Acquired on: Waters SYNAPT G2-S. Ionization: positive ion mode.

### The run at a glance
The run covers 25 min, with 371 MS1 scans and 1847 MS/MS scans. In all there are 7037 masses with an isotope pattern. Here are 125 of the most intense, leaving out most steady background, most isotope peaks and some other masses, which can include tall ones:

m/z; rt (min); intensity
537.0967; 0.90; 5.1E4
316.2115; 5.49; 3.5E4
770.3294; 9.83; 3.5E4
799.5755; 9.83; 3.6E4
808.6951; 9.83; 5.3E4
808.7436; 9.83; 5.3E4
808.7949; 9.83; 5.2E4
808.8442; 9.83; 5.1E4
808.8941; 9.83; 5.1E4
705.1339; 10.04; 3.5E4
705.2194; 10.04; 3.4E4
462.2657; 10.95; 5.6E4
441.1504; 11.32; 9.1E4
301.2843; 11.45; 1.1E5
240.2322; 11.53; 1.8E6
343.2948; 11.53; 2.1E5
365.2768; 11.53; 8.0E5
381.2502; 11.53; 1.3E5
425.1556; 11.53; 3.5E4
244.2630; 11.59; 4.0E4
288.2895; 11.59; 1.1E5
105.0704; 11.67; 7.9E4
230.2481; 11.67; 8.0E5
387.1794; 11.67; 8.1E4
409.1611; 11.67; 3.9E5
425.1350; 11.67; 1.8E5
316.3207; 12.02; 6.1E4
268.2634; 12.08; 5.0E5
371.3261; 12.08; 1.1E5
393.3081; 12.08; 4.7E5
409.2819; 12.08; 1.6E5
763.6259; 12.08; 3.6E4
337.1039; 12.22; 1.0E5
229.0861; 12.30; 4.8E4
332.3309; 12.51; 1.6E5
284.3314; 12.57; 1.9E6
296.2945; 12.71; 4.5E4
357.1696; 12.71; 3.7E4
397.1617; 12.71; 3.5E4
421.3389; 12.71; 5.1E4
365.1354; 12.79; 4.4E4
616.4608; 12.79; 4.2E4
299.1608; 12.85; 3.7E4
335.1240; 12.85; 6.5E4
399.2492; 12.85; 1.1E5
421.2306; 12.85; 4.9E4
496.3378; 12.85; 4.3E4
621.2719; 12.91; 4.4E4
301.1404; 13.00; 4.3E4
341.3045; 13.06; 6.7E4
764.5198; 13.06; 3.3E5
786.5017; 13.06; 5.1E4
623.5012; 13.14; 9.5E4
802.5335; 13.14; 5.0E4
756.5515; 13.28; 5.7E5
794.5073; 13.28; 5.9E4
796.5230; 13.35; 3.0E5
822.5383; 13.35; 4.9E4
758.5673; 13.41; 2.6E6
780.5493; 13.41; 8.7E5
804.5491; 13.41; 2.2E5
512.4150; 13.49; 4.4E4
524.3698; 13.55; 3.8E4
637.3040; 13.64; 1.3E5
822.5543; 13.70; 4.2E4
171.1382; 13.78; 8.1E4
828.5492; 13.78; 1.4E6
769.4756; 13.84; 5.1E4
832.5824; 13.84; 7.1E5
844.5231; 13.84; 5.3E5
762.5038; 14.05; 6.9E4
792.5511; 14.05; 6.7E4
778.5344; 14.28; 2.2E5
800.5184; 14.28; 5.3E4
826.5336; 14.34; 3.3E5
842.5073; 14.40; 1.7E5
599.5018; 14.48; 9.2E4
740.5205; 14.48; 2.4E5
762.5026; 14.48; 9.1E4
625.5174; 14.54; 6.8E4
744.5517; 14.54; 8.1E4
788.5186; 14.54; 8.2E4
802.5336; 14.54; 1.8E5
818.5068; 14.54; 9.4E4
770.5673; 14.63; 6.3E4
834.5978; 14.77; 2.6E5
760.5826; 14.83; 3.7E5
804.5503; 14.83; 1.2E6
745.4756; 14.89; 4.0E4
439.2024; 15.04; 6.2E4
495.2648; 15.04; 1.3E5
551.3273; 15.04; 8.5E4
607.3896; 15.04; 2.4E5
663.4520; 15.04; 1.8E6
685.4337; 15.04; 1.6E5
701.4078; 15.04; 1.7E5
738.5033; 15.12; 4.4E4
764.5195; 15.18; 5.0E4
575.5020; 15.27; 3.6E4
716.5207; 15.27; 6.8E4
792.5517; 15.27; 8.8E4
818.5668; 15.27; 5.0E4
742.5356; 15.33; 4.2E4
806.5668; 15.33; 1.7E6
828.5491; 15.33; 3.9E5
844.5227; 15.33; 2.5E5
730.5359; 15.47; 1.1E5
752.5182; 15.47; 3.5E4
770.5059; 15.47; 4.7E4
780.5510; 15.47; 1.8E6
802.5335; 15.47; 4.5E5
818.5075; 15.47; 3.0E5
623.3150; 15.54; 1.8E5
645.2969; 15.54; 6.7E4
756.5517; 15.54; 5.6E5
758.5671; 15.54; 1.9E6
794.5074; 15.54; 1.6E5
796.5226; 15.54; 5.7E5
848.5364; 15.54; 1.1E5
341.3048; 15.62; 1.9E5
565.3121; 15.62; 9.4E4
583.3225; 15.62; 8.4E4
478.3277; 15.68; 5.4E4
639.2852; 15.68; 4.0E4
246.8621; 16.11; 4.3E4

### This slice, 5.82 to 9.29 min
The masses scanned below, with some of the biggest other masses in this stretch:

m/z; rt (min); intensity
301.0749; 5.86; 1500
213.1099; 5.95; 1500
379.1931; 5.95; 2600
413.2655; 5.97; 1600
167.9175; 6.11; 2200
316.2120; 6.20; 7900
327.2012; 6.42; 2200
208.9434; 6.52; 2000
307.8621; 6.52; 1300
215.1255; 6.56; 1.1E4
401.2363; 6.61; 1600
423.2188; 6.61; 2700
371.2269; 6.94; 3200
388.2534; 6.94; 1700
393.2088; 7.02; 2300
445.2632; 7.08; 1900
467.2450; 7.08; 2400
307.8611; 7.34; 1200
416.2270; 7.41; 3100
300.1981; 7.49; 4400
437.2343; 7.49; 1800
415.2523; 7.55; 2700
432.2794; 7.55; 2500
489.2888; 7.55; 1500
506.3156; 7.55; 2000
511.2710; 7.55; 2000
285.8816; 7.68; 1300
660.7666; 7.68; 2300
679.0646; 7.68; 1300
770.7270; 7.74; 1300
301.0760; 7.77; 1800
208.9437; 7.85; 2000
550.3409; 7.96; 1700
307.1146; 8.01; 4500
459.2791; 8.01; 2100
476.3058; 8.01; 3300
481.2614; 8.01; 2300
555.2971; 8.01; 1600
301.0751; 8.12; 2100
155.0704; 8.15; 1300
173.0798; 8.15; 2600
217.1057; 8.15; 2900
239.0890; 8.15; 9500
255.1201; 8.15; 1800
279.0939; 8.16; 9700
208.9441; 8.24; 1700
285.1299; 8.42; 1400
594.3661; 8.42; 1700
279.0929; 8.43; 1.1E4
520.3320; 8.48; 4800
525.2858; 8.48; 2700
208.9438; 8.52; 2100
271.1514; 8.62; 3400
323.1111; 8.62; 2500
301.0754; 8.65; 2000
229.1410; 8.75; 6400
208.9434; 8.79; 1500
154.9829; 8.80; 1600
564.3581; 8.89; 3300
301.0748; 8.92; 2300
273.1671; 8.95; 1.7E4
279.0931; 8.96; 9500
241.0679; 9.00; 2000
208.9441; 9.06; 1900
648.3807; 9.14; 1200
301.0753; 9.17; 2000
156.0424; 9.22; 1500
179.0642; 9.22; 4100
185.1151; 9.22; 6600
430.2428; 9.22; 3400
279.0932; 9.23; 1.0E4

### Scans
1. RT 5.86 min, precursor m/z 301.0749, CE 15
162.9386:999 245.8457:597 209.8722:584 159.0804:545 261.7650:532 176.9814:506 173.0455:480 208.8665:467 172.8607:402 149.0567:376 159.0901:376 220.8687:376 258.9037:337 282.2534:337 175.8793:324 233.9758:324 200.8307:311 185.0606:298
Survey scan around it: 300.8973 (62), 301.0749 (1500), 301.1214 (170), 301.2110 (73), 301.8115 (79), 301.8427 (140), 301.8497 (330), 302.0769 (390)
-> The ion is C18H15NaOP+. This ion alone may not settle the call. Much of the strong signal is not assigned to this ion.

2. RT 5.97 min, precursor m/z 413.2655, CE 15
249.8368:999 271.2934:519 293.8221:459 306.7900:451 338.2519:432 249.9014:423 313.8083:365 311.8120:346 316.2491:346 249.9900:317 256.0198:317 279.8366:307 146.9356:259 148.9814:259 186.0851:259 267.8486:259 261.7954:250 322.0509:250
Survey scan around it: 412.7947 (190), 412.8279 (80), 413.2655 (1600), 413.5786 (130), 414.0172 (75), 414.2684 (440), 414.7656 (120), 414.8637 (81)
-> Best ion formula, uncertain: C24H38NaO4+. This ion alone may not settle the call. Much of the strong signal is not assigned to this ion.

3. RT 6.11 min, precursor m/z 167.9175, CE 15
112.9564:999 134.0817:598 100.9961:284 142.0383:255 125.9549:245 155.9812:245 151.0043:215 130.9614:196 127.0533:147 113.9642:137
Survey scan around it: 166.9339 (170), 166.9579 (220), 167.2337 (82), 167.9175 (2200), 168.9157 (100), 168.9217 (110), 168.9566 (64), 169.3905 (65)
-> Likely inorganic or metal-containing ion. A better scan would help confirm this. Estimated probability 0.78.

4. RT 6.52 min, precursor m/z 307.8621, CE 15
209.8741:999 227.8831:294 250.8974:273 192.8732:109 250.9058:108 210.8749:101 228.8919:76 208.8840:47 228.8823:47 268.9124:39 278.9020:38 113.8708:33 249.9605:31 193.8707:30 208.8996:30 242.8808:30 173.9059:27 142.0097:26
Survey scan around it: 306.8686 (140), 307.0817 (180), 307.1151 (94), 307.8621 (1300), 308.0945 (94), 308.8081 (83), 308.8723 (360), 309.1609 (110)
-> Likely inorganic or metal-containing ion. Estimated probability 0.80.

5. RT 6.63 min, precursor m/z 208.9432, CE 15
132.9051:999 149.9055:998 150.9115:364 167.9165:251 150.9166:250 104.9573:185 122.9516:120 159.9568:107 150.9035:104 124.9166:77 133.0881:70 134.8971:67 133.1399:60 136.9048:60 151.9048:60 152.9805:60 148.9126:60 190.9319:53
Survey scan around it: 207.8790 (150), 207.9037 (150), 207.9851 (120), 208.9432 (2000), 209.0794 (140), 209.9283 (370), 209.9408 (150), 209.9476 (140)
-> Likely inorganic or metal-containing ion. Estimated probability 0.80.

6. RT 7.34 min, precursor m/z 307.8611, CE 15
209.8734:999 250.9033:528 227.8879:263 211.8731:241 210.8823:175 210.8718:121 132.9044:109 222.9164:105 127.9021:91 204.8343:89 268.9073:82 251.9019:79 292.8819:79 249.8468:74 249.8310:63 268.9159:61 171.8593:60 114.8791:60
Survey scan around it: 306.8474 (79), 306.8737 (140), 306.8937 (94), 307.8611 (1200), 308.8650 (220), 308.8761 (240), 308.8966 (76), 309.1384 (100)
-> Likely inorganic or metal-containing ion. Estimated probability 0.80.

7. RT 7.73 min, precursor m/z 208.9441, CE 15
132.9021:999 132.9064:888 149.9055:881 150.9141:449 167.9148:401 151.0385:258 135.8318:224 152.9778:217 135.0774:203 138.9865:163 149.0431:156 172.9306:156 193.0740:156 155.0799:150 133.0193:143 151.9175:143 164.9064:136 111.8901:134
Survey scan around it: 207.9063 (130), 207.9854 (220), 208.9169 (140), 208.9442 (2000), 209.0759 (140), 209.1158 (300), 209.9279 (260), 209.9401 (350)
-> Likely inorganic or metal-containing ion. A better scan would help confirm this. Estimated probability 0.78.

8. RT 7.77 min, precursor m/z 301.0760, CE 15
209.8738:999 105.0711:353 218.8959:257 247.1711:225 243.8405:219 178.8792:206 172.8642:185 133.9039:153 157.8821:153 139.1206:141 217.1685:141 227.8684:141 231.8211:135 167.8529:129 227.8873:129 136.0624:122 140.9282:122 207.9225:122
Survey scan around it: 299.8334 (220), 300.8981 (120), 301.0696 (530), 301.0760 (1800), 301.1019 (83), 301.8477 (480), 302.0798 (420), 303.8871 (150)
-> Best ion formula, uncertain: C18H15NaOP+. This ion alone may not settle the call. Much of the strong signal is not assigned to this ion. The spectrum may be mixed.

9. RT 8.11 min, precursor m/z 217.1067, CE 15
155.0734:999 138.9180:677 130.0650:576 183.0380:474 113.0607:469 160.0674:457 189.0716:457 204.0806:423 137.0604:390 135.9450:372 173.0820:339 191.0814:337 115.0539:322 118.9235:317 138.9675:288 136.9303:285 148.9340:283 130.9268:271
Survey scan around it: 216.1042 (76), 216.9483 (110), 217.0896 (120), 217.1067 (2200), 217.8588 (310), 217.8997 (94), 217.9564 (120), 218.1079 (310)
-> Not annotated.

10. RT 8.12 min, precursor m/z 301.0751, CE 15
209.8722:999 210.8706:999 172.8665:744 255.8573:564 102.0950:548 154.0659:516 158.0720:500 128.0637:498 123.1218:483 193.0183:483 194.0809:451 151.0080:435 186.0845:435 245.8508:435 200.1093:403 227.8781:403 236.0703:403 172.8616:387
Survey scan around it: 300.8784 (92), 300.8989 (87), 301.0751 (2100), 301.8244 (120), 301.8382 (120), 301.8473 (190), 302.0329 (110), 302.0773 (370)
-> The ion is C18H15NaOP+. This ion alone may not settle the call. Much of the strong signal is not assigned to this ion.

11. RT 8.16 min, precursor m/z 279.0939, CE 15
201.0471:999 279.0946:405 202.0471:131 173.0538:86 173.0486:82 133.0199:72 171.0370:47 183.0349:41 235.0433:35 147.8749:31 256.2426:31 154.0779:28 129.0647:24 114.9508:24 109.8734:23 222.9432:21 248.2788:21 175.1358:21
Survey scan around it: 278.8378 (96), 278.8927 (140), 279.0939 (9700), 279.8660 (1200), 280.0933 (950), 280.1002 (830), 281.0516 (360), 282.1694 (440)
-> [M+H]+ of C18H15OP; best candidate, uncertain: Triphenylphosphine oxide, O=P(c1ccccc1)(c1ccccc1)c1ccccc1. A better scan would help confirm this. Estimated probability 0.54.
Candidates for C18H15OP [M+H]+, with the chance of each:
- Triphenylphosphine oxide, O=P(c1ccccc1)(c1ccccc1)c1ccccc1 (0.54)
- none of these (0.46)
Annotated peaks:
- 201.0471: C12H10OP+ (loss of C6H6)
- 279.0946: C18H16OP+ precursor

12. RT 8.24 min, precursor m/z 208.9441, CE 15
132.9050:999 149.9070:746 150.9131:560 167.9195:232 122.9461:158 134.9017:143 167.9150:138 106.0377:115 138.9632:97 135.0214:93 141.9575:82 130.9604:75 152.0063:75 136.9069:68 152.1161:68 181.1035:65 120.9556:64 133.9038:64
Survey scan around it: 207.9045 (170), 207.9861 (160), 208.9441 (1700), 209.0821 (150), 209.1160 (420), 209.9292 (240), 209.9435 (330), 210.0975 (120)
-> Likely inorganic or metal-containing ion. Estimated probability 0.80.

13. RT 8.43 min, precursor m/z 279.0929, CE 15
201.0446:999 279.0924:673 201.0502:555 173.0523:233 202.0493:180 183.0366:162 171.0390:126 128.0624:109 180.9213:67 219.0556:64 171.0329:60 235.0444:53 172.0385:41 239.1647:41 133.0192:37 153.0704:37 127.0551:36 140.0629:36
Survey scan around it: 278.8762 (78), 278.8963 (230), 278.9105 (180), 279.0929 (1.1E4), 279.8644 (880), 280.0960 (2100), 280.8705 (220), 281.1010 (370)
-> The ion is C18H16OP+.

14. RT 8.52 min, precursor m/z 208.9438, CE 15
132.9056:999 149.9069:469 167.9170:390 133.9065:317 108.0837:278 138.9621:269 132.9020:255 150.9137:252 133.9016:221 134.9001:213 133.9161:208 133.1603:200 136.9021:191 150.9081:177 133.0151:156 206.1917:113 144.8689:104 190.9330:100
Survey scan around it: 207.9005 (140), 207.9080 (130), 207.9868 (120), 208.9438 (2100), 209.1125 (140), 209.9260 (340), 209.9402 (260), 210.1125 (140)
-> Likely inorganic or metal-containing ion. A better scan would help confirm this. Estimated probability 0.78.

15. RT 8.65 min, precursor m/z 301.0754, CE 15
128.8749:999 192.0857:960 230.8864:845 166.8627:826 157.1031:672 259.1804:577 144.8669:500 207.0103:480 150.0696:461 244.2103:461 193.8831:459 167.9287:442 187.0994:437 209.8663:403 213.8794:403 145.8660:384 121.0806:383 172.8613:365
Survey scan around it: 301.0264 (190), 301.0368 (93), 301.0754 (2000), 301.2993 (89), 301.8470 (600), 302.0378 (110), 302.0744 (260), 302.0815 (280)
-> Best ion formula, uncertain: C18H15NaOP+. This ion alone may not settle the call. Much of the strong signal is not assigned to this ion.

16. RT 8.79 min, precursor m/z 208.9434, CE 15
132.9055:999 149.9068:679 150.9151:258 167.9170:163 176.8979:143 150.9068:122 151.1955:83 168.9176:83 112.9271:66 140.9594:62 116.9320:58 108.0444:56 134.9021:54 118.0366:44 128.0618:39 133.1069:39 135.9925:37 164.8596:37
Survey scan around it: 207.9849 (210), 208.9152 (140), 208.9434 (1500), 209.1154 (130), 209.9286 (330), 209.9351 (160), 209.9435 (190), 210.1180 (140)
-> Likely inorganic or metal-containing ion. Estimated probability 0.80.

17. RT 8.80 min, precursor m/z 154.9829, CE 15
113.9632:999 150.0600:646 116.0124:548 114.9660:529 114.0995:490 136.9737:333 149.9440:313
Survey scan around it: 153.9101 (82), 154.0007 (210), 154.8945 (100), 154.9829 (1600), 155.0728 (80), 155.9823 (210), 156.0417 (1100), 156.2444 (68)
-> Likely inorganic or metal-containing ion. A better scan would help confirm this. Estimated probability 0.77.

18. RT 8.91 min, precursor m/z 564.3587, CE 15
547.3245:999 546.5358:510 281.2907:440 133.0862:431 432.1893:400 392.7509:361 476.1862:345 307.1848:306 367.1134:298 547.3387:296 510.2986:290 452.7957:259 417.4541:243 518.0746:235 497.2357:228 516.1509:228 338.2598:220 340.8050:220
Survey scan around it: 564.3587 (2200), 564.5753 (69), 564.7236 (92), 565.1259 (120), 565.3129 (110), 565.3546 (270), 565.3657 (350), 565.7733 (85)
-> The ion is C24H54NO13+. A better scan would help confirm this. Much of the strong signal is not assigned to this ion.

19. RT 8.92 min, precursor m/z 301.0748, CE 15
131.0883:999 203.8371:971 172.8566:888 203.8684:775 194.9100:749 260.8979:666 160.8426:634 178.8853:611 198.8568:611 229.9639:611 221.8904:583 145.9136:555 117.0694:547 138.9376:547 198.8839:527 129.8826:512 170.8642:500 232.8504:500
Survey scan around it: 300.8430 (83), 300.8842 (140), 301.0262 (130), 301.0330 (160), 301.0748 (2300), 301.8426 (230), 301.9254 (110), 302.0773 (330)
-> The ion is C18H15NaOP+. This ion alone may not settle the call. Much of the strong signal is not assigned to this ion.

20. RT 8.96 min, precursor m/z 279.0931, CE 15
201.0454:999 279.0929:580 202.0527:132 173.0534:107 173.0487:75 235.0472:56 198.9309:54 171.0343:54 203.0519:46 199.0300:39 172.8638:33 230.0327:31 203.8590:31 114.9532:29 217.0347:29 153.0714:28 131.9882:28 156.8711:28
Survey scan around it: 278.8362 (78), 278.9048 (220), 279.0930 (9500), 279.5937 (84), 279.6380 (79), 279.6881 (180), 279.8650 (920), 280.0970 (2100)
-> The ion is C18H16OP+. A better scan would help confirm this.

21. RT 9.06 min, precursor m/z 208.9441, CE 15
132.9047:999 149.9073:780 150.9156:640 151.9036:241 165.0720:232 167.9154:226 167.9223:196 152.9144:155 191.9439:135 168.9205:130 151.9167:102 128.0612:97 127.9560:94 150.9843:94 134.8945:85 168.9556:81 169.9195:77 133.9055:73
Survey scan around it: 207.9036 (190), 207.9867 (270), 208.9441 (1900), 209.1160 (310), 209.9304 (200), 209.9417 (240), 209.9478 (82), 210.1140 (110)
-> Likely inorganic or metal-containing ion. Estimated probability 0.80.

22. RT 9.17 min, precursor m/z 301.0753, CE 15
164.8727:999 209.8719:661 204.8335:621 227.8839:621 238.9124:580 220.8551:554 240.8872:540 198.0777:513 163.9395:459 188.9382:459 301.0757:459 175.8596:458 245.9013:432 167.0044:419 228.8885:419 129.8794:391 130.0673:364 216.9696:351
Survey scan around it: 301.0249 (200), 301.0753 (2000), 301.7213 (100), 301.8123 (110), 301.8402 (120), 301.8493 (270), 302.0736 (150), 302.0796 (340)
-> The ion is C18H15NaOP+. This ion alone may not settle the call. Much of the strong signal is not assigned to this ion.

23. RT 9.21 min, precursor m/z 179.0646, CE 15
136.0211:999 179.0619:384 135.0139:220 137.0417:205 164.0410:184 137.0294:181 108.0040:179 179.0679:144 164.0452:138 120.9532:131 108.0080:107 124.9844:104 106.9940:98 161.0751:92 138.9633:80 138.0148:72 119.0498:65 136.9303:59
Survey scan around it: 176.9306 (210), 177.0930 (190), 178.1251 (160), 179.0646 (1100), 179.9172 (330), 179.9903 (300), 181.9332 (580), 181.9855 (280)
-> Best ion formula, uncertain: C9H11N2S+. The call may need more than this one scan. Estimated probability 0.76.
Candidates for C9H10N2S [M+H]+, with the chance of each:
- N,N-dimethyl-1,3-benzothiazol-2-amine, CN(C)c1nc2ccccc2s1 (0.47)
- none of these (0.53)
Annotated peaks:
- 135.0139: C7H5NS+•
- 136.0211: C7H6NS+ (loss of C2H5N)
- 137.0294: C7H7NS+•
- 137.0417: C8H9S+ (loss of CH2N2)
- 164.0410: C8H8N2S+•
- 179.0619: C9H11N2S+ precursor

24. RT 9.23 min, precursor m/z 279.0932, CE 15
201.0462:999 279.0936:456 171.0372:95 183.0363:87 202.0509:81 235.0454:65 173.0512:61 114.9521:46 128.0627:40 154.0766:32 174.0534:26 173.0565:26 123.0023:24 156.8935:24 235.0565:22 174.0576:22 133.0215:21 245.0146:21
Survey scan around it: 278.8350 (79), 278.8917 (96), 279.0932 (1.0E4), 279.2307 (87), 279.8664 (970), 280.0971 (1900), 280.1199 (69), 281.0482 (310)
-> [M+H]+ of C18H15OP; best candidate, uncertain: Triphenylphosphine oxide, O=P(c1ccccc1)(c1ccccc1)c1ccccc1. A better scan would help confirm this. Estimated probability 0.70.
Candidates for C18H15OP [M+H]+, with the chance of each:
- Triphenylphosphine oxide, O=P(c1ccccc1)(c1ccccc1)c1ccccc1 (0.70)
- none of these (0.30)
Annotated peaks:
- 201.0462: C12H10OP+ (loss of C6H6)
- 279.0936: C18H16OP+ precursor

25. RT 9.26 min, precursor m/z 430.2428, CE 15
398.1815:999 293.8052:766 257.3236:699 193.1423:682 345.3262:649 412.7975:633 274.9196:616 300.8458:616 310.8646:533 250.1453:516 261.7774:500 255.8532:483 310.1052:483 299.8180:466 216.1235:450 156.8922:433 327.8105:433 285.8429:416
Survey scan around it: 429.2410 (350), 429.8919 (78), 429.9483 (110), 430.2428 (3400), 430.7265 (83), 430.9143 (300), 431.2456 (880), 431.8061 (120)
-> The ion is C21H36NO8+. A better scan would help confirm this. Much of the strong signal is not assigned to this ion.

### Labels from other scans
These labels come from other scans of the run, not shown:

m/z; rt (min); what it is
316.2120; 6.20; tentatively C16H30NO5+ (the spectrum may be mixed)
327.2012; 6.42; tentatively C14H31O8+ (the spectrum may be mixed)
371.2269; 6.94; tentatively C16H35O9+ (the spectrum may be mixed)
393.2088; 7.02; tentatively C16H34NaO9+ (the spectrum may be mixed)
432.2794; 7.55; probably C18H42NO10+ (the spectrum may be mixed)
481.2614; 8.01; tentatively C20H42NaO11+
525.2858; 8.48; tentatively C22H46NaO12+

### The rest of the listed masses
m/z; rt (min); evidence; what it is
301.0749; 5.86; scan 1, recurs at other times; probably C18H15NaOP+ (the spectrum may be mixed) (perhaps background, or a peak's tail)
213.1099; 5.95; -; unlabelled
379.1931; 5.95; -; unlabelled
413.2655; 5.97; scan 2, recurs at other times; tentatively C24H38NaO4+ (the spectrum may be mixed) (perhaps background, or a peak's tail)
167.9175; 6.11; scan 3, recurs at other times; probably an inorganic or metal-containing ion (perhaps background, or a peak's tail)
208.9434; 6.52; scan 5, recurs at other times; probably an inorganic or metal-containing ion (perhaps background, or a peak's tail)
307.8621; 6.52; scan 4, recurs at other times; probably an inorganic or metal-containing ion (perhaps background, or a peak's tail)
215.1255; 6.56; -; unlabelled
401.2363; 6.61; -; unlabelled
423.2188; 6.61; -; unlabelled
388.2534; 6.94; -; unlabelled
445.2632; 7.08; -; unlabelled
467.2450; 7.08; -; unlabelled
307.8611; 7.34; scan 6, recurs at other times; probably an inorganic or metal-containing ion (perhaps background, or a peak's tail)
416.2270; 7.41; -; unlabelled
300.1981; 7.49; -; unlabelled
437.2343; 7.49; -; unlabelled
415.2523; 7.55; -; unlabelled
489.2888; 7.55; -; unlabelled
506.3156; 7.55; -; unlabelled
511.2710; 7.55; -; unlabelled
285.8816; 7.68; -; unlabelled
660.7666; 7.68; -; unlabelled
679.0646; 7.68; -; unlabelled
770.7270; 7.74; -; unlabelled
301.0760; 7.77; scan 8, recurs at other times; tentatively C18H15NaOP+ (the spectrum may be mixed) (perhaps background, or a peak's tail)
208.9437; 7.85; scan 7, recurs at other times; probably an inorganic or metal-containing ion (perhaps background, or a peak's tail)
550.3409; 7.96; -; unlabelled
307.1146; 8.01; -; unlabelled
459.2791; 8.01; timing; probably [M+H]+ of the molecule that gives 481.2614 (tentatively C20H42O11)
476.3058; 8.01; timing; probably [M+NH4]+ of the molecule that gives 481.2614 (tentatively C20H42O11)
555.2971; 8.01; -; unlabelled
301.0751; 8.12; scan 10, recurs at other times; probably C18H15NaOP+ (the spectrum may be mixed) (perhaps background, or a peak's tail)
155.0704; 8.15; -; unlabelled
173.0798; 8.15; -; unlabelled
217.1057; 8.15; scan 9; unlabelled
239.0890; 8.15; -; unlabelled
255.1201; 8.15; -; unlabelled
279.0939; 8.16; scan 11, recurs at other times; tentatively Triphenylphosphine oxide, C18H15OP [M+H]+, usually a lab contaminant (perhaps background, or a peak's tail)
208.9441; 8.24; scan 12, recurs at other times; probably an inorganic or metal-containing ion (perhaps background, or a peak's tail)
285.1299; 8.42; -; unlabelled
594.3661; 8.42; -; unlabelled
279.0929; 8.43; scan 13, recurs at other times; probably C18H16OP+ (perhaps background, or a peak's tail)
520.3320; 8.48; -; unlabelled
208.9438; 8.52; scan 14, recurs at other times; probably an inorganic or metal-containing ion (perhaps background, or a peak's tail)
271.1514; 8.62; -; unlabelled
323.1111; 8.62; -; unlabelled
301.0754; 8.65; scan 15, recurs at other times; tentatively C18H15NaOP+ (the spectrum may be mixed) (perhaps background, or a peak's tail)
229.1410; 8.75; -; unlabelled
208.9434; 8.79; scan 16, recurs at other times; probably an inorganic or metal-containing ion (perhaps background, or a peak's tail)
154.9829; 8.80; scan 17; probably an inorganic or metal-containing ion
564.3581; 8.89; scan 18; probably C24H54NO13+ (the spectrum may be mixed)
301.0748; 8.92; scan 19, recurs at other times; probably C18H15NaOP+ (the spectrum may be mixed) (perhaps background, or a peak's tail)
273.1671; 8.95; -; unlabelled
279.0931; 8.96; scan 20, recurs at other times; probably C18H16OP+ (perhaps background, or a peak's tail)
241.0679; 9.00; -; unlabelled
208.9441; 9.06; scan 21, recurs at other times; probably an inorganic or metal-containing ion (perhaps background, or a peak's tail)
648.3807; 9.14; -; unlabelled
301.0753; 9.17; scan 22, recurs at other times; probably C18H15NaOP+ (the spectrum may be mixed) (perhaps background, or a peak's tail)
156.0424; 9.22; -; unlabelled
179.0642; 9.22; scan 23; tentatively C9H11N2S+
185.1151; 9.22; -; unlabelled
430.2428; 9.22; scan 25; probably C21H36NO8+ (the spectrum may be mixed)
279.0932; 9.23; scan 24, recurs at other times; tentatively Triphenylphosphine oxide, C18H15OP [M+H]+, usually a lab contaminant (perhaps background, or a peak's tail)

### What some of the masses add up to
- At 8.01 min, 3 masses probably come from one molecule, C20H42O11: 481.2614 [M+Na]+, 459.2791 [M+H]+ and 476.3058 [M+NH4]+.